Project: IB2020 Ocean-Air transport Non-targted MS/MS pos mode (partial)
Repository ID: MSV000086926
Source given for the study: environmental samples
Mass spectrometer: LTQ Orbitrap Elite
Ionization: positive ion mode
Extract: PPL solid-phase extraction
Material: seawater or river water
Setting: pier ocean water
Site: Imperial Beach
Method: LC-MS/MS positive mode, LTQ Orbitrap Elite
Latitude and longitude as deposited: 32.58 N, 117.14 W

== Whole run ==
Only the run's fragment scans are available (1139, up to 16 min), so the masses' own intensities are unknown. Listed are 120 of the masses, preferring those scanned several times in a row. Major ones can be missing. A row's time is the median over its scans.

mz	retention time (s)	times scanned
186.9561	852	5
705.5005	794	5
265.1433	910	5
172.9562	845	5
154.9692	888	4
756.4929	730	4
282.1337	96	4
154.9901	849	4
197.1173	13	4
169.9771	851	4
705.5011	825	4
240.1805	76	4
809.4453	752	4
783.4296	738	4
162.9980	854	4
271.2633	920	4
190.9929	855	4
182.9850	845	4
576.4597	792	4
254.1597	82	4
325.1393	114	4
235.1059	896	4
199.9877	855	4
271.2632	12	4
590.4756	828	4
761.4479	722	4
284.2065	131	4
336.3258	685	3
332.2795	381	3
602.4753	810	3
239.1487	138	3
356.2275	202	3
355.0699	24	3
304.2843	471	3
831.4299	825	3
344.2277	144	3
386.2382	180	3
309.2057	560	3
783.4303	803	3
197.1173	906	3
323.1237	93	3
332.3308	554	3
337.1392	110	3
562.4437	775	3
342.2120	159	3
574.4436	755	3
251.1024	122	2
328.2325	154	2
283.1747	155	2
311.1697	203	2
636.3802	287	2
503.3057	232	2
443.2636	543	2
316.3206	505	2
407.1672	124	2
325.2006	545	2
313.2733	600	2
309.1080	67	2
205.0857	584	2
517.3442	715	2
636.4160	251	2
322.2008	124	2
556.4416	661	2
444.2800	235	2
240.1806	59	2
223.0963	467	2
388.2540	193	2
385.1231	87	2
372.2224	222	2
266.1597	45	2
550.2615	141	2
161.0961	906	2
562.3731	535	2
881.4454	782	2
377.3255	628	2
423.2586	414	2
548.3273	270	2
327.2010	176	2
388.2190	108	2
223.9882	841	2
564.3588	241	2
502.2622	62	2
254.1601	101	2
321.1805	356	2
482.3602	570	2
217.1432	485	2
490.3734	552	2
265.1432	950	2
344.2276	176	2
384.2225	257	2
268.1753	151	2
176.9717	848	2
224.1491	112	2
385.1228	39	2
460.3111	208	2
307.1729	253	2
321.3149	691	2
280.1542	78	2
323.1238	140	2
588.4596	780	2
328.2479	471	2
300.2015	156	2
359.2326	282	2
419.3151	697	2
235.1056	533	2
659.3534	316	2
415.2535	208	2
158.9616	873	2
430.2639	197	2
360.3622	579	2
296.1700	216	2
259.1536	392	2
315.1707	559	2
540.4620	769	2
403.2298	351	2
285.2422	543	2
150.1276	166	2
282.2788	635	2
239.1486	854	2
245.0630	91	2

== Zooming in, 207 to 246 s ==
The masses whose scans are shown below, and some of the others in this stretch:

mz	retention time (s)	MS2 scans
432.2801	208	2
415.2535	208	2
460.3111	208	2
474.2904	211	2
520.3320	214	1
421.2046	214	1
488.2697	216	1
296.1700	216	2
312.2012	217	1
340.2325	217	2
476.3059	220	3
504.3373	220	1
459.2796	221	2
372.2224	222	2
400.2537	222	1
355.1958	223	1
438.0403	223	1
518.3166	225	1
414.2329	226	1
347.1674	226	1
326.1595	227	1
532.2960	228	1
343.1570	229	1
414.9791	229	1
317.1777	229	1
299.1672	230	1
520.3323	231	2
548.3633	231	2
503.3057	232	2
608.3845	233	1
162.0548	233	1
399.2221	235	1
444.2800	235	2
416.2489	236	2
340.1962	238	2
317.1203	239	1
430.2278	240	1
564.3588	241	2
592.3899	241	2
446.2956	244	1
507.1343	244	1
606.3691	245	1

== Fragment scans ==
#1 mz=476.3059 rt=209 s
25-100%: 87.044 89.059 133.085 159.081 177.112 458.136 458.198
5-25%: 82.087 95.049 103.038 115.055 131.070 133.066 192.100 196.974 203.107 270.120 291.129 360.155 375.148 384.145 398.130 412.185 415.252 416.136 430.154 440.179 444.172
[M+NH4]+ of C20H42O11, probably decaethylene glycol, OCCOCCOCCOCCOCCOCCOCCOCCOCCOCCO.

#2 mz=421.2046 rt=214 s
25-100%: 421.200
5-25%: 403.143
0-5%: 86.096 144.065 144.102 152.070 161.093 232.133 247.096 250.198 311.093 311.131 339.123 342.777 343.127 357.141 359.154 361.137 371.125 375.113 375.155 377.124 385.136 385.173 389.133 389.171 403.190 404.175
Fragments with one fitting formula: 152.070 C8H10NO2+, 86.096 C5H12N+. No formula scored well. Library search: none.

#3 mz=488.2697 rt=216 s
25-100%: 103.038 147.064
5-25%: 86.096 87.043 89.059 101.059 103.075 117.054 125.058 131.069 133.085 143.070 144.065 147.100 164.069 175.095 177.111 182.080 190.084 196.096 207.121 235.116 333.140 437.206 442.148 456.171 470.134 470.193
Likely formula C20H38O12 ([M+NH4]+, ion C20H42NO12+). (p = 0.88).
Annotated peaks: 235.116 C10H19O6+ | 207.121 C9H19O5+ | 196.096 C10H14NO3+ | 190.084 C11H12NO2+ | 182.080 C9H12NO3+ | 177.111 C8H17O4+ | 175.095 C8H15O4+ | 164.069 C9H10NO2+ | 147.100 C7H15O3+ | 147.064 C6H11O4+ | 143.070 C7H11O3+ | 133.085 C6H13O3+ | 131.069 C6H11O3+ | 125.058 C7H9O2+ | 117.054 C5H9O3+ | 103.075 C5H11O2+ | 103.038 C4H7O3+ | 101.059 C5H9O2+ | 89.059 C4H9O2+ | 87.043 C4H7O2+
Chance of each structure for C20H38O12 [M+NH4]+: CC(=O)OCCOCCOCCOCCOCCOCCOCCOCCOCC(=O)O, p=0.08 | COC(=O)CCOCCOCCOCCOCCOCCOCCOCCOCC(=O)O, p=0.03 | other, p=0.89

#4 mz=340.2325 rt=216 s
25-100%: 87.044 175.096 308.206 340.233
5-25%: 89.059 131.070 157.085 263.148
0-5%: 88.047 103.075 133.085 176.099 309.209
Ion formula probably C15H34NO7+. This scan alone may not settle the call. (p = 0.75).
Annotated peaks: 340.233 C15H34NO7+ (precursor) | 308.206 C14H30NO6+ (CH4O lost) | 263.148 C12H23O6+ | 175.096 C8H15O4+ | 157.085 C8H13O3+ | 131.070 C6H11O3+ | 89.059 C4H9O2+ | 87.044 C4H7O2+

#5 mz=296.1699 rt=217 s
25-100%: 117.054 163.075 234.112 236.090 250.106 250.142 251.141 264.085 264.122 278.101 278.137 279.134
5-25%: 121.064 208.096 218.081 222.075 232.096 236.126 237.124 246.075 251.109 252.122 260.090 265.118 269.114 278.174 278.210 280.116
Fragments with one fitting formula: 117.054 C5H9O3+. No formula scored well. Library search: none.

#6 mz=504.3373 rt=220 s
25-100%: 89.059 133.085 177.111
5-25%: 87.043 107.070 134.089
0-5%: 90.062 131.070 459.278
Tentatively CCOCCOCCOCCOCCOCCOCCOCCOCCOCCOCCO (C22H46O11, [M+NH4]+). (p = 0.64).
Annotated peaks: 177.111 C8H17O4+ | 133.085 C6H13O3+ | 107.070 C4H11O3+ | 89.059 C4H9O2+ | 87.043 C4H7O2+
Chance of each structure for C22H46O11 [M+NH4]+: CCOCCOCCOCCOCCOCCOCCOCCOCCOCCOCCO, p=0.64 | OCCOCCOCCOCCOCCCCOCCOCCOCCOCCOCCO, p=0.03 | other, p=0.33

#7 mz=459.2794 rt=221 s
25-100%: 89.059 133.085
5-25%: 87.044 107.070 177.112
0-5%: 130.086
This mass peaks at the same time as that of scan 1, and together they fit one molecule, C20H42O11, as [M+NH4]+ there and [M+H]+ here. [M+H]+ of C20H42O11, probably decaethylene glycol, OCCOCCOCCOCCOCCOCCOCCOCCOCCOCCO. (p = 0.70).
Annotated peaks: 177.112 C8H17O4+ | 133.085 C6H13O3+ | 107.070 C4H11O3+ | 89.059 C4H9O2+ | 87.044 C4H7O2+
Chance of each structure for C20H42O11 [M+H]+: decaethylene glycol, OCCOCCOCCOCCOCCOCCOCCOCCOCCOCCO, p=0.70 | other, p=0.30

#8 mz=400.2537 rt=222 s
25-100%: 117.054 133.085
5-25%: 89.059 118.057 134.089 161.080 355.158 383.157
Likely formula C17H34O9 ([M+NH4]+, ion C17H38NO9+). (p = 0.84). Likely class: Carboxylic acids and derivatives.
Annotated peaks: 161.080 C7H13O4+ | 133.085 C6H13O3+ | 117.054 C5H9O3+ | 89.059 C4H9O2+
Chance of each structure for C17H34O9 [M+NH4]+: CCOCCOCCOCCOCCOCCOCCOCC(=O)OC, p=0.50 | CCOC(=O)CCOCCOCCOCCOCCOCCOCCO, p=0.14 | other, p=0.36

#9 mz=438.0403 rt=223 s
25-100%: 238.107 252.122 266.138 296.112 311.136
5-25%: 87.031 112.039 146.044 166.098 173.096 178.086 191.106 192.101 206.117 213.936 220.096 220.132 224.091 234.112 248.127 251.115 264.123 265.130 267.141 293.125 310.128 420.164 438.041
Fragments with one fitting formula: 146.044 C5H8NO4+, 112.039 C5H6NO2+. No formula scored well. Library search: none.

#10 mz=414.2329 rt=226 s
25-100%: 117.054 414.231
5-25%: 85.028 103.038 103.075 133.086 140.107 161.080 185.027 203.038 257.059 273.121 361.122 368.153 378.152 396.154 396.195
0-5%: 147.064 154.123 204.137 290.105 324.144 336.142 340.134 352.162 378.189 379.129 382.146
Likely formula C17H32O10 ([M+NH4]+, ion C17H36NO10+). (p = 0.89). Likely class: Carboxylic acids and derivatives. This scan alone may not settle the call.
Annotated peaks: 414.231 C17H36NO10+ (precursor) | 204.137 C13H18NO+ | 161.080 C7H13O4+ | 147.064 C6H11O4+ | 133.086 C6H13O3+ | 117.054 C5H9O3+ | 103.075 C5H11O2+ | 103.038 C4H7O3+ | 85.028 C4H5O2+
Chance of each structure for C17H32O10 [M+NH4]+: COC(=O)CCOCCOCCOCCOCCOCCOCC(=O)OC, p=0.16 | COC(=O)CCOCCOCCOCCOCCOCCOCCC(=O)O, p=0.07 | CCOC(=O)COCCOCCOCCOCCOCCOCC(=O)OC (in silico), p=0.07 | other, p=0.70

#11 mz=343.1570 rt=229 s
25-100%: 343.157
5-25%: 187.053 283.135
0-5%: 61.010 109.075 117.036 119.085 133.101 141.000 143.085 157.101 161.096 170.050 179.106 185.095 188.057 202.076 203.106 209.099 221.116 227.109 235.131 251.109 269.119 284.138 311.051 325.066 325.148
Neutral losses: C2H4O2 to 283.135. Fragments with one fitting formula: 157.101 C12H13+, 133.101 C10H13+, 119.085 C9H11+, 109.075 C6H9N2+. No formula scored well. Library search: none.

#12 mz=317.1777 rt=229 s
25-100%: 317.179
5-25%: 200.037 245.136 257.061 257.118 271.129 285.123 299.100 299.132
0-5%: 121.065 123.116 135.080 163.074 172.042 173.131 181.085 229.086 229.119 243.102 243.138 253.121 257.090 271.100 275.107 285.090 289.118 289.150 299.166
Neutral losses: H2O to 299.166. Fragments with one fitting formula: 173.131 C13H17+, 123.116 C9H15+. No formula scored well. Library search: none.

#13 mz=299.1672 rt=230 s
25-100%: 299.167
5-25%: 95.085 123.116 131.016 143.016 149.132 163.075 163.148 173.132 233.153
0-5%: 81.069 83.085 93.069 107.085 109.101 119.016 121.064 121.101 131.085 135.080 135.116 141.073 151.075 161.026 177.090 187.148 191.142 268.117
Ion formula probably C16H27O3S+. (p = 0.75).
Annotated peaks: 299.167 C16H27O3S+ (precursor) | 233.153 C15H21O2+ | 191.142 C13H19O+ (C3H8O2S lost) | 187.148 C14H19+ | 177.090 C11H13O2+ | 173.132 C13H17+ | 163.148 C12H19+ (C4H8O3S lost) | 163.075 C10H11O2+ | 161.026 C6H9O3S+ (C10H18 lost) | 151.075 C9H11O2+ (C7H16OS lost) | 149.132 C11H17+ (C5H10O3S lost) | 143.016 C6H7O2S+ (C10H20O lost) | 141.073 C8H13S+ (C8H14O3 lost) | 135.116 C10H15+ (C6H12O3S lost) | 135.080 C9H11O+ (C7H16O2S lost) | 131.085 C10H11+ | 131.016 C5H7O2S+ (C11H20O lost) | 123.116 C9H15+ (C7H12O3S lost) | 121.101 C9H13+ (C7H14O3S lost) | 121.064 C8H9O+ (C8H18O2S lost) | 119.016 C4H7O2S+ (C12H20O lost) | 109.101 C8H13+ (C8H14O3S lost) | 107.085 C8H11+ (C8H16O3S lost) | 95.085 C7H11+ | 93.069 C7H9+ | 83.085 C6H11+ | 81.069 C6H9+

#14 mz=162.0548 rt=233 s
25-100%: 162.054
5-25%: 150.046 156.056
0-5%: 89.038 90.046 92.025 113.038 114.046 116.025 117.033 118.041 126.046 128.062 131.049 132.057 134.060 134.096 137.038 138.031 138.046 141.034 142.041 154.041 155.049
The ion is C9H8NO2+.

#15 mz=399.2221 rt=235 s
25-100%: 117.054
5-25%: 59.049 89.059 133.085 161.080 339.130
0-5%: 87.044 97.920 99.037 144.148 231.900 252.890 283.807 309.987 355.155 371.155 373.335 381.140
Tentatively O=C(O)CCOCCOCCOCCOCCOCCOCCOCCO (C17H34O10, [M+H]+). This scan alone may not settle the call. (p = 0.54).
Annotated peaks: 161.080 C7H13O4+ | 133.085 C6H13O3+ | 117.054 C5H9O3+ | 89.059 C4H9O2+ | 59.049 C3H7O+
Chance of each structure for C17H34O10 [M+H]+: O=C(O)CCOCCOCCOCCOCCOCCOCCOCCO, p=0.54 | COC(=O)COCCOCCOCCOCCOCCOCCOCCO, p=0.03 | other, p=0.43

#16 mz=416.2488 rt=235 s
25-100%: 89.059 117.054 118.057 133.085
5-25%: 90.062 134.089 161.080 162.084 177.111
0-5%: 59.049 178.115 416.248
Elutes with scan 15, and the two masses fit one molecule, C17H34O10, as [M+H]+ there and [M+NH4]+ here. Going by this scan only: Tentatively COC(=O)COCCOCCOCCOCCOCCOCCOCCO (C17H34O10, [M+NH4]+). (p = 0.68).
Annotated peaks: 416.248 C17H38NO10+ (precursor) | 177.111 C8H17O4+ | 161.080 C7H13O4+ | 133.085 C6H13O3+ | 117.054 C5H9O3+ | 89.059 C4H9O2+
Chance of each structure for C17H34O10 [M+NH4]+: COC(=O)COCCOCCOCCOCCOCCOCCOCCO, p=0.68 | O=C(O)CCOCCOCCOCCOCCOCCOCCOCCO, p=0.04 | other, p=0.28

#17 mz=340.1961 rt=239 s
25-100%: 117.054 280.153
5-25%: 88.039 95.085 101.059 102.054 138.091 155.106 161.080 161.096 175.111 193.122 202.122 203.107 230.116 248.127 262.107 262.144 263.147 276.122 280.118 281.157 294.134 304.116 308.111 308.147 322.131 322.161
Ion formula probably C14H30NO8+. (p = 0.81).
Annotated peaks: 263.147 C12H23O6+ (C2H7NO2 lost) | 193.122 C12H17O2+ | 175.111 C12H15O+ | 161.096 C11H13O+ | 161.080 C7H13O4+ (C7H17NO4 lost) | 155.106 C9H15O2+ | 117.054 C5H9O3+ | 101.059 C5H9O2+ | 95.085 C7H11+

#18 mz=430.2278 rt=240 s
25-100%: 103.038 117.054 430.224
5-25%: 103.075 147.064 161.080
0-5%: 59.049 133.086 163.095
[M+NH4]+ of C17H32O11, probably COC(=O)COCCOCCOCCOCCOCCOCCOCC(=O)O. (p = 0.73).
Annotated peaks: 430.224 C17H36NO11+ (precursor) | 161.080 C7H13O4+ | 147.064 C6H11O4+ | 133.086 C6H13O3+ | 117.054 C5H9O3+ | 103.075 C5H11O2+ | 103.038 C4H7O3+
Chance of each structure for C17H32O11 [M+NH4]+: COC(=O)COCCOCCOCCOCCOCCOCCOCC(=O)O, p=0.73 | other, p=0.27

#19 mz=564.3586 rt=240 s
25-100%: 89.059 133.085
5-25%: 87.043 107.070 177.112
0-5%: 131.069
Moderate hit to dodecaethylene glycol, OCCOCCOCCOCCOCCOCCOCCOCCOCCOCCOCCOCCO; C24H50O13 as [M+NH4]+. The formula is firmer than the structure.
Annotated peaks: 177.112 C8H17O4+ | 133.085 C6H13O3+ | 131.069 C6H11O3+ | 89.059 C4H9O2+ | 87.043 C4H7O2+

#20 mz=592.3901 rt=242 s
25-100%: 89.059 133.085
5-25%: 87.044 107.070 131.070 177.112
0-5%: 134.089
Likely formula C26H54O13 ([M+NH4]+, ion C26H58NO13+). (p = 0.77).
Annotated peaks: 177.112 C8H17O4+ | 133.085 C6H13O3+ | 131.070 C6H11O3+ | 107.070 C4H11O3+ | 89.059 C4H9O2+ | 87.044 C4H7O2+
Chance of each structure for C26H54O13 [M+NH4]+: CCOCCOCCOCCOCCOCCOCCOCCOCCOCCOCCOCCOCCO, p=0.43 | OCCOCCOCCOCCOCCOCCCCOCCOCCOCCOCCOCCOCCO, p=0.05 | other, p=0.52

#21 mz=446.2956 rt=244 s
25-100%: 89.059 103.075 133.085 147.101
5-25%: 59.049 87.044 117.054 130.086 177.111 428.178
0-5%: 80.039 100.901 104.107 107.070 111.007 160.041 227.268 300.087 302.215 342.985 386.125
[M+NH4]+ of C19H40O10, probably nonaethylene glycol monomethyl ether, COCCOCCOCCOCCOCCOCCOCCOCCOCCO. (p = 0.72).
Annotated peaks: 177.111 C8H17O4+ | 147.101 C7H15O3+ | 133.085 C6H13O3+ | 117.054 C5H9O3+ | 103.075 C5H11O2+ | 89.059 C4H9O2+ | 87.044 C4H7O2+ | 59.049 C3H7O+
Chance of each structure for C19H40O10 [M+NH4]+: nonaethylene glycol monomethyl ether, COCCOCCOCCOCCOCCOCCOCCOCCOCCO, p=0.72 | other, p=0.28

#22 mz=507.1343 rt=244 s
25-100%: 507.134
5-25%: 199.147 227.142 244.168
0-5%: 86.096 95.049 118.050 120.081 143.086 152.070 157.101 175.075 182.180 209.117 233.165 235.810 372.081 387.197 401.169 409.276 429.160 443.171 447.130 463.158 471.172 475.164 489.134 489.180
Fragments with one fitting formula: 152.070 C8H10NO2+, 120.081 C8H10N+, 95.049 C6H7O+, 86.096 C5H12N+. No formula scored well. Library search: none.

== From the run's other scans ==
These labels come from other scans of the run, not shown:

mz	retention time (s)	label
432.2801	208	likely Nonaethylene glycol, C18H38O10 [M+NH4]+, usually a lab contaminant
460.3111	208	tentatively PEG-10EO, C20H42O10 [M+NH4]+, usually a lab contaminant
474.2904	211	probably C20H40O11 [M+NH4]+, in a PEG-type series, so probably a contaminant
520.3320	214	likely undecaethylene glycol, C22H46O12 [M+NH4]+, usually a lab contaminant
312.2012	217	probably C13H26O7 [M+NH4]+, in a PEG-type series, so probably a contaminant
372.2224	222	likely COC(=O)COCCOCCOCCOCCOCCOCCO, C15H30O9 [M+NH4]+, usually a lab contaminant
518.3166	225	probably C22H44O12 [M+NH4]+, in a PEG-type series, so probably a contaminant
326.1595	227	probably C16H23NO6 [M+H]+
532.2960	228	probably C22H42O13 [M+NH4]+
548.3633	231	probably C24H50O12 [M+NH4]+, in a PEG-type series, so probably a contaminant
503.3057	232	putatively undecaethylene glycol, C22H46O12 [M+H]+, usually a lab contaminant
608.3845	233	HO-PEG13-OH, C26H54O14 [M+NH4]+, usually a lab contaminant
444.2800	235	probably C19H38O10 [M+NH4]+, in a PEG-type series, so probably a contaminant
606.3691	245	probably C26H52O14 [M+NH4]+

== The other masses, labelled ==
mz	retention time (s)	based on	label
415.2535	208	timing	probably [M+H]+ of the molecule that gives 432.2801 (likely Nonaethylene glycol), usually a lab contaminant
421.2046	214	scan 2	unknown
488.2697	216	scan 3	probably C20H38O12 [M+NH4]+
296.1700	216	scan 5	unknown
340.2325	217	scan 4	tentatively C15H34NO7+
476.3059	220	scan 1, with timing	probably [M+NH4]+ of the molecule that gives 459.2796 (likely decaethylene glycol), usually a lab contaminant
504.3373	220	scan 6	tentatively CCOCCOCCOCCOCCOCCOCCOCCOCCOCCOCCO, C22H46O11 [M+NH4]+, usually a lab contaminant
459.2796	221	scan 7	likely decaethylene glycol, C20H42O11 [M+H]+, usually a lab contaminant
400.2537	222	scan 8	probably C17H34O9 [M+NH4]+, in a PEG-type series, so probably a contaminant
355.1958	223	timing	probably [M+H]+ of the molecule that gives 372.2224 (likely COC(=O)COCCOCCOCCOCCOCCOCCO), usually a lab contaminant
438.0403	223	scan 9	unknown
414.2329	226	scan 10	probably C17H32O10 [M+NH4]+
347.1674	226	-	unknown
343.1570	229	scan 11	unknown
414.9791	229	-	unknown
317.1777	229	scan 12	unknown
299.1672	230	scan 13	tentatively C16H27O3S+
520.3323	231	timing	probably [M+NH4]+ of the molecule that gives 503.3057 (putatively undecaethylene glycol), usually a lab contaminant
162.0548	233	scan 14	probably C9H8NO2+
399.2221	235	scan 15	tentatively O=C(O)CCOCCOCCOCCOCCOCCOCCOCCO, C17H34O10 [M+H]+, usually a lab contaminant
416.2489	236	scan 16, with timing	tentatively COC(=O)COCCOCCOCCOCCOCCOCCOCCO, C17H34O10 [M+NH4]+, usually a lab contaminant, though it may just be [M+NH4]+ of the molecule that gives 399.2221 (tentatively O=C(O)CCOCCOCCOCCOCCOCCOCCOCCO), usually a lab contaminant
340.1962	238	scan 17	tentatively C14H30NO8+
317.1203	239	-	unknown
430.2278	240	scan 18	likely COC(=O)COCCOCCOCCOCCOCCOCCOCC(=O)O, C17H32O11 [M+NH4]+, usually a lab contaminant
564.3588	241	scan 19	tentatively dodecaethylene glycol or an isomer, C24H50O13 [M+NH4]+, usually a lab contaminant
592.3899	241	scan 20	probably C26H54O13 [M+NH4]+, in a PEG-type series, so probably a contaminant
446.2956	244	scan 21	likely nonaethylene glycol monomethyl ether, C19H40O10 [M+NH4]+, usually a lab contaminant
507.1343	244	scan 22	unknown

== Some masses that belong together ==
- At 208 s, 2 masses probably come from one molecule, likely Nonaethylene glycol (C18H38O10), usually a lab contaminant: 432.2801 [M+NH4]+ and 415.2535 [M+H]+.
- At 221 s, 2 masses probably come from one molecule, likely decaethylene glycol (C20H42O11), usually a lab contaminant: 459.2796 [M+H]+ and 476.3059 [M+NH4]+.
- At 222 s, 2 masses probably come from one molecule, likely COC(=O)COCCOCCOCCOCCOCCOCCO (C15H30O9), usually a lab contaminant: 372.2224 [M+NH4]+ and 355.1958 [M+H]+.
- At 232 s, 2 masses probably come from one molecule, putatively undecaethylene glycol (C22H46O12), usually a lab contaminant: 503.3057 [M+H]+ and 520.3323 [M+NH4]+.